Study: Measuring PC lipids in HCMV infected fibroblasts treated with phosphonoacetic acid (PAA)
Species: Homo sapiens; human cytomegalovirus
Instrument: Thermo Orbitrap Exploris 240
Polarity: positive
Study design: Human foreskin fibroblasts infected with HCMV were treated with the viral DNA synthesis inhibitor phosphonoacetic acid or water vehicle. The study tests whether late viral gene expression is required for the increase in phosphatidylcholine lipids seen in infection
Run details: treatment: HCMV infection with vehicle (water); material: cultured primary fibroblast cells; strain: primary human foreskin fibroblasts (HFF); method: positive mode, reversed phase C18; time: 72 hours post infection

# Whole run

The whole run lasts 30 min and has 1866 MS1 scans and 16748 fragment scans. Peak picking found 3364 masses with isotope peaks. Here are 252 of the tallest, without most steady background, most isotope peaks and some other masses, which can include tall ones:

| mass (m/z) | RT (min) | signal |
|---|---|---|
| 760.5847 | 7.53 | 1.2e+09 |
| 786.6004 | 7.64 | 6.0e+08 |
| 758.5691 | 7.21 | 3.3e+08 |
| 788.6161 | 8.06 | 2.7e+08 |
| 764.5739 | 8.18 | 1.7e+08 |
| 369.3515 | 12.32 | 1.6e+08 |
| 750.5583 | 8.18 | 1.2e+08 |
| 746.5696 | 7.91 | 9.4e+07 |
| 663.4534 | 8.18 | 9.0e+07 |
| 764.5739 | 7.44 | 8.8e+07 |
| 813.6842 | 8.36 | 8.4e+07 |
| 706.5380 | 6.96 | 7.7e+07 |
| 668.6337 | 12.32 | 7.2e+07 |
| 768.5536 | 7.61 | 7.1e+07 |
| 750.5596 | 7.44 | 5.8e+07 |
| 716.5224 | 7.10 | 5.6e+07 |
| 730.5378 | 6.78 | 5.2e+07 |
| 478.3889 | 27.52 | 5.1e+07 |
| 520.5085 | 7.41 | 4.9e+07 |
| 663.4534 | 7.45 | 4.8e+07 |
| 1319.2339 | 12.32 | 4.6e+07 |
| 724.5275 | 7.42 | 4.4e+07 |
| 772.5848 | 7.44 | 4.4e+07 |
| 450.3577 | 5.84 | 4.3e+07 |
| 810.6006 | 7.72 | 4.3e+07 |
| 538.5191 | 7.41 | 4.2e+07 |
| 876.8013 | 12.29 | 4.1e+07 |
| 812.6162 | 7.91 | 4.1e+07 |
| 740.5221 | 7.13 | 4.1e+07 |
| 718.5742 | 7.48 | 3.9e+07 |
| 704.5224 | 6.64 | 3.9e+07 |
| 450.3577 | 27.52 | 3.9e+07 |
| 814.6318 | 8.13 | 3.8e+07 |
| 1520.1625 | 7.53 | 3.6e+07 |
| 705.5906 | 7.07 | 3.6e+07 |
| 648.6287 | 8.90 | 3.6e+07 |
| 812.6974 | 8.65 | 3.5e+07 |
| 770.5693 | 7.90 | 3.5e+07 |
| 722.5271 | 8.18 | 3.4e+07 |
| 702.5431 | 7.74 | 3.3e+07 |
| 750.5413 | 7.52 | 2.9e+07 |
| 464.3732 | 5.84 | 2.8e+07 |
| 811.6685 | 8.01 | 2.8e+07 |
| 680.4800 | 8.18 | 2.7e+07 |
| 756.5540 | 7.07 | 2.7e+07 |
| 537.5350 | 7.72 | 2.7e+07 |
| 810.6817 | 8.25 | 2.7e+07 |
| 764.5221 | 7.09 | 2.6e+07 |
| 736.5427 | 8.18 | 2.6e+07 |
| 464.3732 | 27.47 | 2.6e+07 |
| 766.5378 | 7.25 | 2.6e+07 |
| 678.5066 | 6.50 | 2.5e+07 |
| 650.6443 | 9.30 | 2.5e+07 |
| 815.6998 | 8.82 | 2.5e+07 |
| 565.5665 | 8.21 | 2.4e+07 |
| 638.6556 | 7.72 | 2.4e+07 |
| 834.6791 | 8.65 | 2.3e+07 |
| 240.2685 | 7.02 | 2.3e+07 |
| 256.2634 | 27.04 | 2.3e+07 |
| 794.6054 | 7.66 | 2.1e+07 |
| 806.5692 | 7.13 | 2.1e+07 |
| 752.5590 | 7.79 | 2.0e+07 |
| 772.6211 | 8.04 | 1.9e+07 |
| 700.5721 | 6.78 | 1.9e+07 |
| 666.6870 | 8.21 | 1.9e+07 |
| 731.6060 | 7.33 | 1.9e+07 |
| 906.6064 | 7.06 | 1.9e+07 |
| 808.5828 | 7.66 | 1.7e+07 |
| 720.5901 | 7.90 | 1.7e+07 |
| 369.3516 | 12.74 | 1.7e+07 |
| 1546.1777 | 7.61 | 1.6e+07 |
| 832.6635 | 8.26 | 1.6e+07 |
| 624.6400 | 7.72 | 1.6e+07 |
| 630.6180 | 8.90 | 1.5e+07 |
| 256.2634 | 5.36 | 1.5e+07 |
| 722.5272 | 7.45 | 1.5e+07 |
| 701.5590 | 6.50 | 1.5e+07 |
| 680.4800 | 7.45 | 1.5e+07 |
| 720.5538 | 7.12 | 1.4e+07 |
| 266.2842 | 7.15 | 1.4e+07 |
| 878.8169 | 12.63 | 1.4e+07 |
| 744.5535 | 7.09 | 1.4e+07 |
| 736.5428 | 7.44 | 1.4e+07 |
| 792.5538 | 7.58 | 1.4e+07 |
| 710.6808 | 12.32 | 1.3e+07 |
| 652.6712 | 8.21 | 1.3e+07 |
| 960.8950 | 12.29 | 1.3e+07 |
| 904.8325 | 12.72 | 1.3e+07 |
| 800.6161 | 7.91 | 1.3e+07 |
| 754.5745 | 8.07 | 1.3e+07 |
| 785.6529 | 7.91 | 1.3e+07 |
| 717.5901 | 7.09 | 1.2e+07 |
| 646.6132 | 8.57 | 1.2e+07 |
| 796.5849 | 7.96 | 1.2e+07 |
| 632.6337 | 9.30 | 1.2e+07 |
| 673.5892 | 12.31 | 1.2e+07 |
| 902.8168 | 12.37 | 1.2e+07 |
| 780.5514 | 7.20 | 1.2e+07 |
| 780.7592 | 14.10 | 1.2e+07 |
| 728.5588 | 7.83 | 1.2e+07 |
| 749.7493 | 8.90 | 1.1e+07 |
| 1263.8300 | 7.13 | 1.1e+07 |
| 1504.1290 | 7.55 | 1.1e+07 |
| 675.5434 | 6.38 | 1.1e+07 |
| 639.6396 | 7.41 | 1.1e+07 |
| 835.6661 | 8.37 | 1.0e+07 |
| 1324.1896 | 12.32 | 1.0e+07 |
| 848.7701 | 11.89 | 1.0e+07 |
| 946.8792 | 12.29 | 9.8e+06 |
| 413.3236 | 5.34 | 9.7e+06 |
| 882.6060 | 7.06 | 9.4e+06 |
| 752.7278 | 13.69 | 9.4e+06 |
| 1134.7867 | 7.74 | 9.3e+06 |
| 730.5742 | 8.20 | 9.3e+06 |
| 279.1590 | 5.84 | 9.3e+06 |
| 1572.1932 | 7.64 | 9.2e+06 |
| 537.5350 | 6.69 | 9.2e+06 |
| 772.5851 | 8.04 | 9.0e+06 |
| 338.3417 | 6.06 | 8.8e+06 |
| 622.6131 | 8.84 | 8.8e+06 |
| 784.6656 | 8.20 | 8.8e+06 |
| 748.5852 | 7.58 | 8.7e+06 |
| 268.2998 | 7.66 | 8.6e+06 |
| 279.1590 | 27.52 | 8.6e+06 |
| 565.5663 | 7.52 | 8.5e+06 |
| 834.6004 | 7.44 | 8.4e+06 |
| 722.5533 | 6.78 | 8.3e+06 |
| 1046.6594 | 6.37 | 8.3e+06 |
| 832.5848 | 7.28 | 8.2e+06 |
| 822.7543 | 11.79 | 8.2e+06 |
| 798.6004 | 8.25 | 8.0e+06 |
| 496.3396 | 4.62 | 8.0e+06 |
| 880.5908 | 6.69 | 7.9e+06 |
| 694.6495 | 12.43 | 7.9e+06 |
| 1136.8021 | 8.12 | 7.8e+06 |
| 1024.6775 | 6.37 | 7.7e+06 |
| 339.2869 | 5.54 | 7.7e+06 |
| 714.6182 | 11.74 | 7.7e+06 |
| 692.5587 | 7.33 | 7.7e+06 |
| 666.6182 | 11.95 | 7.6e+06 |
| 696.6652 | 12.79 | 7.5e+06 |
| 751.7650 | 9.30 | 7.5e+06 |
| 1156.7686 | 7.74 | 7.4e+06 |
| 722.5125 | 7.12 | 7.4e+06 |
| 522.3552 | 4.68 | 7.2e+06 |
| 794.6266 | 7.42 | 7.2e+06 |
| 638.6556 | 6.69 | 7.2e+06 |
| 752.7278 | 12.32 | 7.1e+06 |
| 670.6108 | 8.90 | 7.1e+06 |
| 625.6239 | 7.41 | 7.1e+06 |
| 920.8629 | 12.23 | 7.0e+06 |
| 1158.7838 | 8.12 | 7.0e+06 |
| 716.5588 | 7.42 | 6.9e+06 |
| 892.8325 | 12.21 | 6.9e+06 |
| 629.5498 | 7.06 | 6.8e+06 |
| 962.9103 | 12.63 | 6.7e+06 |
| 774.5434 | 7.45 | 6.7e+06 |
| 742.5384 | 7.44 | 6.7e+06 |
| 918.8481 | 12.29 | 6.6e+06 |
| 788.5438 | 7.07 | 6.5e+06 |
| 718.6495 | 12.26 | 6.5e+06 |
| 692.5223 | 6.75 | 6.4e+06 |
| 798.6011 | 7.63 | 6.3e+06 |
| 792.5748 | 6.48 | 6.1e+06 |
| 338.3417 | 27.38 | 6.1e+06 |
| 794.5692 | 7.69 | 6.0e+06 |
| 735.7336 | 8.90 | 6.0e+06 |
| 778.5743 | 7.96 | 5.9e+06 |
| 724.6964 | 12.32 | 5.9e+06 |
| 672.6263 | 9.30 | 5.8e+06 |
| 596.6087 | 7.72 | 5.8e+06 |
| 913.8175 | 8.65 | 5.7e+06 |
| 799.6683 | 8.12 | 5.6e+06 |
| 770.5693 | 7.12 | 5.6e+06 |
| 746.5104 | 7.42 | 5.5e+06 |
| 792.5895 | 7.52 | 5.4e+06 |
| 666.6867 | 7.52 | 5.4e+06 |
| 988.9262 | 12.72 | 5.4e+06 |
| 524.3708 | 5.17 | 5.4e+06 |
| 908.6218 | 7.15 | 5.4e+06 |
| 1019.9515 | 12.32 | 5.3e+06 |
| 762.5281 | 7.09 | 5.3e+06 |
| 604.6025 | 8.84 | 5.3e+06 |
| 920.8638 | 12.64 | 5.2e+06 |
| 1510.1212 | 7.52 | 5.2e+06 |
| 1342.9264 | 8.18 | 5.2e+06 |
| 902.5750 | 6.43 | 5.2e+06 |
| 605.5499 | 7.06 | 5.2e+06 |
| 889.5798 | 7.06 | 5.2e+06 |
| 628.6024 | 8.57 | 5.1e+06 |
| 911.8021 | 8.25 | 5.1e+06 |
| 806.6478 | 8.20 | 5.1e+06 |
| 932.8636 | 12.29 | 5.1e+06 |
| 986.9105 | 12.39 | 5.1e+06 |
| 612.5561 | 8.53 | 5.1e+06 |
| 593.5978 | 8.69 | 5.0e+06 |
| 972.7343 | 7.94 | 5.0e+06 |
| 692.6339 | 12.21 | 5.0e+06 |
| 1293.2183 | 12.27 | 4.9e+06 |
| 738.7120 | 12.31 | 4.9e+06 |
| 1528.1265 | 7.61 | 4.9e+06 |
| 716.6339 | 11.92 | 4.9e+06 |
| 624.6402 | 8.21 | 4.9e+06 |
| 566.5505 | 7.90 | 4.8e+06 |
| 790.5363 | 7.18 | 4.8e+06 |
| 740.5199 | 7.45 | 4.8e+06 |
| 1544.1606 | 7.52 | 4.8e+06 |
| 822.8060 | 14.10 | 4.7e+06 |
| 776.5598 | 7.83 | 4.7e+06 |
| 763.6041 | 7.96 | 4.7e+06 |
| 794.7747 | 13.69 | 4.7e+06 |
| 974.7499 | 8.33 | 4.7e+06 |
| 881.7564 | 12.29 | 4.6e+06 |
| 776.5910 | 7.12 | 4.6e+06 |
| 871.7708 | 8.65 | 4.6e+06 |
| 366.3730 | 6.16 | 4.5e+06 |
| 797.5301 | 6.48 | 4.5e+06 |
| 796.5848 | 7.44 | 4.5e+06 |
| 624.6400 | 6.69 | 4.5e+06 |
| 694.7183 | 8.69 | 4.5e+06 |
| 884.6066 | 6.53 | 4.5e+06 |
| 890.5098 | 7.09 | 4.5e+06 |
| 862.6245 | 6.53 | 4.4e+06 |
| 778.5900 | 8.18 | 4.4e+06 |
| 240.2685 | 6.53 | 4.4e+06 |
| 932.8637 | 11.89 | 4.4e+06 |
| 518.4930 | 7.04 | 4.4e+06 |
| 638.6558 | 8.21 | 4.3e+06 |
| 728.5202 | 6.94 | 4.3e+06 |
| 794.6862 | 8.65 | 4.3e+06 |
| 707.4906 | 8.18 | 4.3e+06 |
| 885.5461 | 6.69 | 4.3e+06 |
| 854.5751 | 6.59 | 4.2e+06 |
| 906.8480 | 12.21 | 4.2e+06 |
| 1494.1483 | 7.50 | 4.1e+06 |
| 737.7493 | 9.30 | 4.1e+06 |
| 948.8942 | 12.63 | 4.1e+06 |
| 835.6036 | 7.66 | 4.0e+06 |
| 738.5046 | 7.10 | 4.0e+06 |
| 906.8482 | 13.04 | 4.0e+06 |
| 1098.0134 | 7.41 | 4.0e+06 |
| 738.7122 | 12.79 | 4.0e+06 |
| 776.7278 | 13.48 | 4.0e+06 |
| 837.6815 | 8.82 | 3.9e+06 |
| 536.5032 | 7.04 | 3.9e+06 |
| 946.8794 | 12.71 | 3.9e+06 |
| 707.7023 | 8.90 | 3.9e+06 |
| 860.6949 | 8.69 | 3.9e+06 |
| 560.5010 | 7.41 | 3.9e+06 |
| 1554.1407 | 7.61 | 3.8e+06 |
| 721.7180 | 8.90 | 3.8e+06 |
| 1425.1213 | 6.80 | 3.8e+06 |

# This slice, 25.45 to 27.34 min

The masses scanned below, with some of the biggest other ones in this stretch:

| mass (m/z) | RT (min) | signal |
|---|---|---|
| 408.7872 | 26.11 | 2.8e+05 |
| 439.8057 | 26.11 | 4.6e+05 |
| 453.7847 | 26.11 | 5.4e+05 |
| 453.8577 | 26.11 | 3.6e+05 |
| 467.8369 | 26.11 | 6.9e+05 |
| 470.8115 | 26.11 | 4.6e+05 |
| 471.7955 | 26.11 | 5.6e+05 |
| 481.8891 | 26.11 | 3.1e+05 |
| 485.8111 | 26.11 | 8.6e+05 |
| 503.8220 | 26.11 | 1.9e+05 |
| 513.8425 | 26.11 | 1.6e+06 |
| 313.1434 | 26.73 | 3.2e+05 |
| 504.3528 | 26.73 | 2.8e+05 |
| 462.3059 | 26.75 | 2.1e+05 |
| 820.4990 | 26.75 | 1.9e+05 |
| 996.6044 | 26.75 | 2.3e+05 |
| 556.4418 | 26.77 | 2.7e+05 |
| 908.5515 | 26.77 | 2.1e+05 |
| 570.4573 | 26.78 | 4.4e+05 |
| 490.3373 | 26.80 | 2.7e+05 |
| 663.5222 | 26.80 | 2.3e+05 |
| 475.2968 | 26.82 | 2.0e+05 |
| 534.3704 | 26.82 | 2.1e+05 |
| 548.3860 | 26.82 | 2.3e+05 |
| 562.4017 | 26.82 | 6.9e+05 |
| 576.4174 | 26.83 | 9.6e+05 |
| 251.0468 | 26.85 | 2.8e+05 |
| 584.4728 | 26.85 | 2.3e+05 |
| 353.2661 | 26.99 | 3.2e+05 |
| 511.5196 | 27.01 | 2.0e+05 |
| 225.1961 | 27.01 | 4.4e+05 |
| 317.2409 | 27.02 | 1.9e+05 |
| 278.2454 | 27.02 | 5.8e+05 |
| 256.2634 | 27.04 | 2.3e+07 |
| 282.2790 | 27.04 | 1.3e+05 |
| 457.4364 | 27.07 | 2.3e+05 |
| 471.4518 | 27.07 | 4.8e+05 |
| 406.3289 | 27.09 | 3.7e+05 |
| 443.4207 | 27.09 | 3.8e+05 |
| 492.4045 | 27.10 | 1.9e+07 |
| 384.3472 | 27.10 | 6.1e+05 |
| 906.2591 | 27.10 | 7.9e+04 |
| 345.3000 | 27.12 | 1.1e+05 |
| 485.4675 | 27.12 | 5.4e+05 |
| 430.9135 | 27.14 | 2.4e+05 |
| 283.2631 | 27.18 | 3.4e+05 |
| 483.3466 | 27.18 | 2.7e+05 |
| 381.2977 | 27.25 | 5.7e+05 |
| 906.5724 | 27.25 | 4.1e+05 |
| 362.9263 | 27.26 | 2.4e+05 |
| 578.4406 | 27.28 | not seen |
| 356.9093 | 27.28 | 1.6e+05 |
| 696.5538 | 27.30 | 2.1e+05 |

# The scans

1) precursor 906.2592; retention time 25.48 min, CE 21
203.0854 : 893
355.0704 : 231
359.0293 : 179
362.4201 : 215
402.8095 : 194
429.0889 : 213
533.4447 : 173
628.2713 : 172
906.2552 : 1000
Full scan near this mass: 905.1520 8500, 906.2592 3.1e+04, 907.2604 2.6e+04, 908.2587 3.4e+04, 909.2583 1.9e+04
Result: Likely siloxane background ion. Estimated probability 0.95.

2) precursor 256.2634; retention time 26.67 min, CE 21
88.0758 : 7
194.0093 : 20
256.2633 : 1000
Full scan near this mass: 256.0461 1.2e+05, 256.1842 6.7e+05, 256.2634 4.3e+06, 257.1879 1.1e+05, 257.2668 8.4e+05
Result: Best ion formula, uncertain: C16H34NO+. A better scan would help confirm this.

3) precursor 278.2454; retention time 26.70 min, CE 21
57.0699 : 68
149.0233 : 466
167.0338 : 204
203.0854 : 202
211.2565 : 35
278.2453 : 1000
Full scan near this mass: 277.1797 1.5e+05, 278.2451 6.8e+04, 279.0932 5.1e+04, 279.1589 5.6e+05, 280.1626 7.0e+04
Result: Appears at about the same time as scan 2, and together they fit one molecule, C16H33NO, as [M+H]+ there and [M+Na]+ here. That would make the ion C16H33NNaO+.

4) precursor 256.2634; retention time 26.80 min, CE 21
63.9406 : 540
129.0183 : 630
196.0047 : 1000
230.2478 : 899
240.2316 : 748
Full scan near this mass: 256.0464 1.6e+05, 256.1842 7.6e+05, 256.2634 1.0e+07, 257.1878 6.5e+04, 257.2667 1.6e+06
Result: Best ion formula, uncertain: C16H34NO+. A better scan would help confirm this. Much of the strong signal is not assigned to this ion.

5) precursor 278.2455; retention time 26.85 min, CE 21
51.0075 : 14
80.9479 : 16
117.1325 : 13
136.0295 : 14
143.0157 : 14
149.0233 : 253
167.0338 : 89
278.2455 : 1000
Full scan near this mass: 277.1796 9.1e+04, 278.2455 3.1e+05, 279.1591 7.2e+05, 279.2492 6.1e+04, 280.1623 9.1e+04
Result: Elutes with scan 2, and together they fit one molecule, C16H33NO, as [M+H]+ there and [M+Na]+ here. So this ion is probably C16H33NNaO+.

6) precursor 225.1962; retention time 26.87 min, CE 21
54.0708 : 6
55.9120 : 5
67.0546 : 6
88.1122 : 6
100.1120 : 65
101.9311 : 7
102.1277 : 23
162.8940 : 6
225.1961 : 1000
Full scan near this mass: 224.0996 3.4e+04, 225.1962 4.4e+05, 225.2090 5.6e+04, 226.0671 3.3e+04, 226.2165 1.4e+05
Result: [M+H]+ of C13H24N2O, probably Dicyclohexylurea, O=C(NC1CCCCC1)NC1CCCCC1. Estimated probability 0.89. Likely class: Organic carbonic acids and derivatives.
Chance of each structure for C13H24N2O [M+H]+:
0.89 Dicyclohexylurea, O=C(NC1CCCCC1)NC1CCCCC1
0.11 not listed
Annotated peaks:
67.0546: C5H7+
88.1122: C5H14N+
100.1120: C6H14N+ (*NC1CCCCC1)
102.1277: C6H16N+
225.1961: C13H25N2O+ (precursor)

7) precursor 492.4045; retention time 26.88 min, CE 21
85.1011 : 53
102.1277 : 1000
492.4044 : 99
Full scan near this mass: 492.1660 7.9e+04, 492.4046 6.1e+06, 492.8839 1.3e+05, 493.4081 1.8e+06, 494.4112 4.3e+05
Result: Tentatively CCCCCCNC(=O)CCC(C)C1CCC2C3C(O)CC4CC(O)CCC4(C)C3CC(O)C12C (C30H53NO4, [M+H]+). Estimated probability 0.51.
Chance of each structure for C30H53NO4 [M+H]+:
0.51 CCCCCCNC(=O)CCC(C)C1CCC2C3C(O)CC4CC(O)CCC4(C)C3CC(O)C12C
0.04 CCCCCCNC(=O)CCC(C)C1CCC2C3C(O)C(O)C4CC(O)CCC4(C)C3CCC12C (in silico)
0.45 not listed
Annotated peaks:
85.1011: C6H13+
102.1277: C6H16N+
492.4044: C30H54NO4+ (precursor)

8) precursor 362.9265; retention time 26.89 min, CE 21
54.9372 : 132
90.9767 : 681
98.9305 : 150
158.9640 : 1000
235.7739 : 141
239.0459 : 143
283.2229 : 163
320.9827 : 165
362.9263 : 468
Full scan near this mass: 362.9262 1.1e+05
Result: Likely salt cluster ion. Estimated probability 0.65.

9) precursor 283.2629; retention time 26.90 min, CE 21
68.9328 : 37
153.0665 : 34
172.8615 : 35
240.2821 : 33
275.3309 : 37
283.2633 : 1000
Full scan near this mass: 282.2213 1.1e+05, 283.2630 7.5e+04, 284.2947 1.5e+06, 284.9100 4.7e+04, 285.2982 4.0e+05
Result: Best ion formula, uncertain: C18H35O2+.

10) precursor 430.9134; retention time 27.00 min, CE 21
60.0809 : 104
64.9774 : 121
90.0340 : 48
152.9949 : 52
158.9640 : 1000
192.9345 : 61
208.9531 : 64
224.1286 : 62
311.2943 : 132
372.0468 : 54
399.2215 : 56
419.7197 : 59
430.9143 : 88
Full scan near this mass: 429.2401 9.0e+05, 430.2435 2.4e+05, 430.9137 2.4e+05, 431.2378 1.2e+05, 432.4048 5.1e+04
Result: Likely salt cluster ion. A better scan would help confirm this. Estimated probability 0.78. The spectrum may be mixed.

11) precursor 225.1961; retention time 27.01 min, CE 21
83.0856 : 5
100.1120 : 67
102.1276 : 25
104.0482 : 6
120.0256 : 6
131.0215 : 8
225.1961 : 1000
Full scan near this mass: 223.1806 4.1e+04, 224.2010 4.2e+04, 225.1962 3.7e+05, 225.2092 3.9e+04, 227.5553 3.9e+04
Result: Tentatively Dicyclohexylurea, O=C(NC1CCCCC1)NC1CCCCC1 (C13H24N2O, [M+H]+). Estimated probability 0.65.
Chance of each structure for C13H24N2O [M+H]+:
0.65 Dicyclohexylurea, O=C(NC1CCCCC1)NC1CCCCC1
0.35 not listed
Annotated peaks:
83.0856: C6H11+
100.1120: C6H14N+
102.1276: C6H16N+
225.1961: C13H25N2O+ (precursor)

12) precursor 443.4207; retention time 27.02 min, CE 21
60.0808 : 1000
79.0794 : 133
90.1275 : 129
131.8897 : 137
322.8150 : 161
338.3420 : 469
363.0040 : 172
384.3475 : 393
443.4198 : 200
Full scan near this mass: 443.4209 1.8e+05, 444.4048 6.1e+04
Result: Ion formula C26H55N2O3+; adduct and structure open. Estimated probability 0.96.
Annotated peaks:
60.0808: C3H10N+
338.3420: C22H44NO+
384.3475: C23H46NO3+ loss of C3H9N
443.4198: C26H55N2O3+ (precursor)

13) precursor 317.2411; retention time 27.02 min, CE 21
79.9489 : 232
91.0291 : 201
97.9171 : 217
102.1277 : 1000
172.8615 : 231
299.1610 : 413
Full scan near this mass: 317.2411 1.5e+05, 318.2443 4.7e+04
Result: No confident match or formula.

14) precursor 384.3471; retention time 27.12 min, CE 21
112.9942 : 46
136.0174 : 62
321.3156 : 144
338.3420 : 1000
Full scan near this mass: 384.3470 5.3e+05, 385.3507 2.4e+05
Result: Appears at about the same time as scan 12, whose fragments include this mass, so it may be a piece broken off in the ion source. Without that clue: Ion formula C23H46NO3+; adduct and structure open. Estimated probability 0.99.
Annotated peaks:
321.3156: C22H41O+ loss of CH5NO2
338.3420: C22H44NO+ loss of CH2O2

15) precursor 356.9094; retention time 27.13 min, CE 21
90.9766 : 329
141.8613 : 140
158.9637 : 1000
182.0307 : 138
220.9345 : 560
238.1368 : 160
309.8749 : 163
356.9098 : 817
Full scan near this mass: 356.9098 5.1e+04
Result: Likely inorganic or metal-containing ion. Estimated probability 0.80.

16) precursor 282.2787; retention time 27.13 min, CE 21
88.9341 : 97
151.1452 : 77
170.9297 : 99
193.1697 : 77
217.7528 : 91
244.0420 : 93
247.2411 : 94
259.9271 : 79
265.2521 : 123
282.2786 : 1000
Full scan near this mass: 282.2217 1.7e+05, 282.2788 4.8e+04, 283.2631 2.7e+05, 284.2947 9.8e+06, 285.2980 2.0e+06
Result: Best ion formula, uncertain: C18H36NO+. The spectrum may be mixed.

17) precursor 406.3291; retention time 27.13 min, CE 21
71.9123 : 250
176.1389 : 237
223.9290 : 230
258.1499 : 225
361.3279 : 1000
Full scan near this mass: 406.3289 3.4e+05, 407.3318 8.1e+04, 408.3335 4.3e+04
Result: Best ion formula, uncertain: C23H45NNaO3+. A better scan would help confirm this. Much of the strong signal is not assigned to this ion.

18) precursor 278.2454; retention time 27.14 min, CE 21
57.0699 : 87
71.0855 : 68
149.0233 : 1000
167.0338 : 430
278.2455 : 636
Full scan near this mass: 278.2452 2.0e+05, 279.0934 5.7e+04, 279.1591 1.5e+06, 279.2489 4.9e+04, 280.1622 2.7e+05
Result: This mass peaks at the same time as that of scan 2, and the two masses fit one molecule, C16H33NO, as [M+H]+ there and [M+Na]+ here. The ion is then C16H33NNaO+.

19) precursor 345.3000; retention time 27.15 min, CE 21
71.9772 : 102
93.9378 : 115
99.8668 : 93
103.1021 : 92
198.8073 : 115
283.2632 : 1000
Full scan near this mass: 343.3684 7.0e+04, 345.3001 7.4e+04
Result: Ion formula C20H41O4+; adduct and structure open. Estimated probability 0.91. Likely class: Fatty Acyls.
Chance of each structure for C20H40O4 [M+H]+:
0.20 2-(2-hydroxyethoxy)ethyl hexadecanoate, CCCCCCCCCCCCCCCC(=O)OCCOCCO
0.05 14-(1-hydroxyethoxy)-3,3,14-trimethylpentadecanoic acid, CC(O)OC(C)(C)CCCCCCCCCCC(C)(C)CC(=O)O
0.75 not listed
Annotated peaks:
283.2632: C18H35O2+ loss of C2H6O2

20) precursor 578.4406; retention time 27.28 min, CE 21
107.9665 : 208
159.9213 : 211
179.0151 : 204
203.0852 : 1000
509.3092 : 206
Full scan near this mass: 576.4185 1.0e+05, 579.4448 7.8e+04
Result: Tentative formulas, best first: C34H60NO6+, score 0.11.

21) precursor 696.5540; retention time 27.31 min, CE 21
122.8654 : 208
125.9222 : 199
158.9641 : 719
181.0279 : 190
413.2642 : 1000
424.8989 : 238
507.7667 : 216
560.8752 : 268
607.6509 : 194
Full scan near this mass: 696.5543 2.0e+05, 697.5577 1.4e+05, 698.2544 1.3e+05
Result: Likely inorganic or metal-containing ion. Estimated probability 0.65.

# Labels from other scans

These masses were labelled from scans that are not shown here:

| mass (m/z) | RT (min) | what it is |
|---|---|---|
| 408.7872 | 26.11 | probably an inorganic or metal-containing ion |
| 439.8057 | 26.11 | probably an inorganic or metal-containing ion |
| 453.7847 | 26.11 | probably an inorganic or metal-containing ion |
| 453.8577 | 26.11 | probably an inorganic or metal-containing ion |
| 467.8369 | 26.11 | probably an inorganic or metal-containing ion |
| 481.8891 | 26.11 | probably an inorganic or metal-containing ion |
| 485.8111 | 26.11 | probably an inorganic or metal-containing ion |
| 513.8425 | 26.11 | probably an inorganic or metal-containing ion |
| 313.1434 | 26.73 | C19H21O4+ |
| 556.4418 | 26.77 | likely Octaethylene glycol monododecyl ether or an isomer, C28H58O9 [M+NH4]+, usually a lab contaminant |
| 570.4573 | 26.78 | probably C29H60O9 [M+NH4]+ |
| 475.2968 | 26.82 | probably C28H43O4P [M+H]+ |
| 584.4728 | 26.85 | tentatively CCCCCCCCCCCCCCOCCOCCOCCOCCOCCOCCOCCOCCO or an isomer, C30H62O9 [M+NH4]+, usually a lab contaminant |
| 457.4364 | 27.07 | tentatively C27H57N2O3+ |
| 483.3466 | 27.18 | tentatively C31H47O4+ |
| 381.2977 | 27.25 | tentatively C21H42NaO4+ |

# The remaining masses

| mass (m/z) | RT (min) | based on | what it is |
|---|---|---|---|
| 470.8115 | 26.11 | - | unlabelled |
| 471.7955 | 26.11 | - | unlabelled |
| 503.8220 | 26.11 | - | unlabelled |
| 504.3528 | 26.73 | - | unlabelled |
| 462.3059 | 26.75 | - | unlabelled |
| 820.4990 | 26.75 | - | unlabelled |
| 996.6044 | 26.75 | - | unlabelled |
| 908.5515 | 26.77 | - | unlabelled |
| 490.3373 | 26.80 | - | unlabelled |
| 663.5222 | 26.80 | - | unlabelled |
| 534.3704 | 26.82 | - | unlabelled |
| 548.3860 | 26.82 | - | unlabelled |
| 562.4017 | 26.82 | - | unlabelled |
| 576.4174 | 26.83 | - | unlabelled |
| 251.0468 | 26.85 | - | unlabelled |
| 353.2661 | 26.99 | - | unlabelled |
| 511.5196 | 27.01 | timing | probably [2M+H]+ of the molecule that gives 256.2634 (tentatively C16H33NO) |
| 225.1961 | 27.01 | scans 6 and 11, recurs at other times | likely Dicyclohexylurea, C13H24N2O [M+H]+, usually a lab contaminant (perhaps background, or a peak's tail) |
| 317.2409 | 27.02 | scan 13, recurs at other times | unlabelled (perhaps background, or a peak's tail) |
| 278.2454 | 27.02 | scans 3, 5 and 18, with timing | probably [M+Na]+ of the molecule that gives 256.2634 (tentatively C16H33NO) |
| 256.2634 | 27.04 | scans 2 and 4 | tentatively C16H34NO+, which with 278.2454 and 511.5196 fits [M+H]+ of C16H33NO |
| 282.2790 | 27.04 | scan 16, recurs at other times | tentatively C18H36NO+ (the spectrum may be mixed) (perhaps background, or a peak's tail) |
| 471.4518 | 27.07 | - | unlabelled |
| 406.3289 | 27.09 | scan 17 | tentatively C23H45NNaO3+ (the spectrum may be mixed) |
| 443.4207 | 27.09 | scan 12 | C26H55N2O3+ |
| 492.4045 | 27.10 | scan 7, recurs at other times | tentatively CCCCCCNC(=O)CCC(C)C1CCC2C3C(O)CC4CC(O)CCC4(C)C3CC(O)C12C, C30H53NO4 [M+H]+ (perhaps background, or a peak's tail) |
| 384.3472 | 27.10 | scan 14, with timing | C23H46NO3+, probably an in-source fragment of the molecule that gives 443.4207 (C26H55N2O3+) |
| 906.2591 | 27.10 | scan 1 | probably a siloxane background ion |
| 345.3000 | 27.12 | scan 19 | C20H41O4+ |
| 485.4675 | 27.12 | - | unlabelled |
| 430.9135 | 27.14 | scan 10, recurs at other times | probably a salt cluster ion (perhaps background, or a peak's tail) |
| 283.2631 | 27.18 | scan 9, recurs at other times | tentatively C18H35O2+ (perhaps background, or a peak's tail) |
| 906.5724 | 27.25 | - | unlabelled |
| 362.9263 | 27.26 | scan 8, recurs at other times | probably a salt cluster ion (perhaps background, or a peak's tail) |
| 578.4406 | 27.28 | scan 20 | unlabelled |
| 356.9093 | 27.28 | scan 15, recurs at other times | probably an inorganic or metal-containing ion (perhaps background, or a peak's tail) |
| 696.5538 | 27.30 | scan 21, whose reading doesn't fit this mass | unlabelled |

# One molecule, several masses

- At 27.04 min, 3 masses probably come from one molecule, C16H33NO: 256.2634 [M+H]+, 278.2454 [M+Na]+ and 511.5196 [2M+H]+.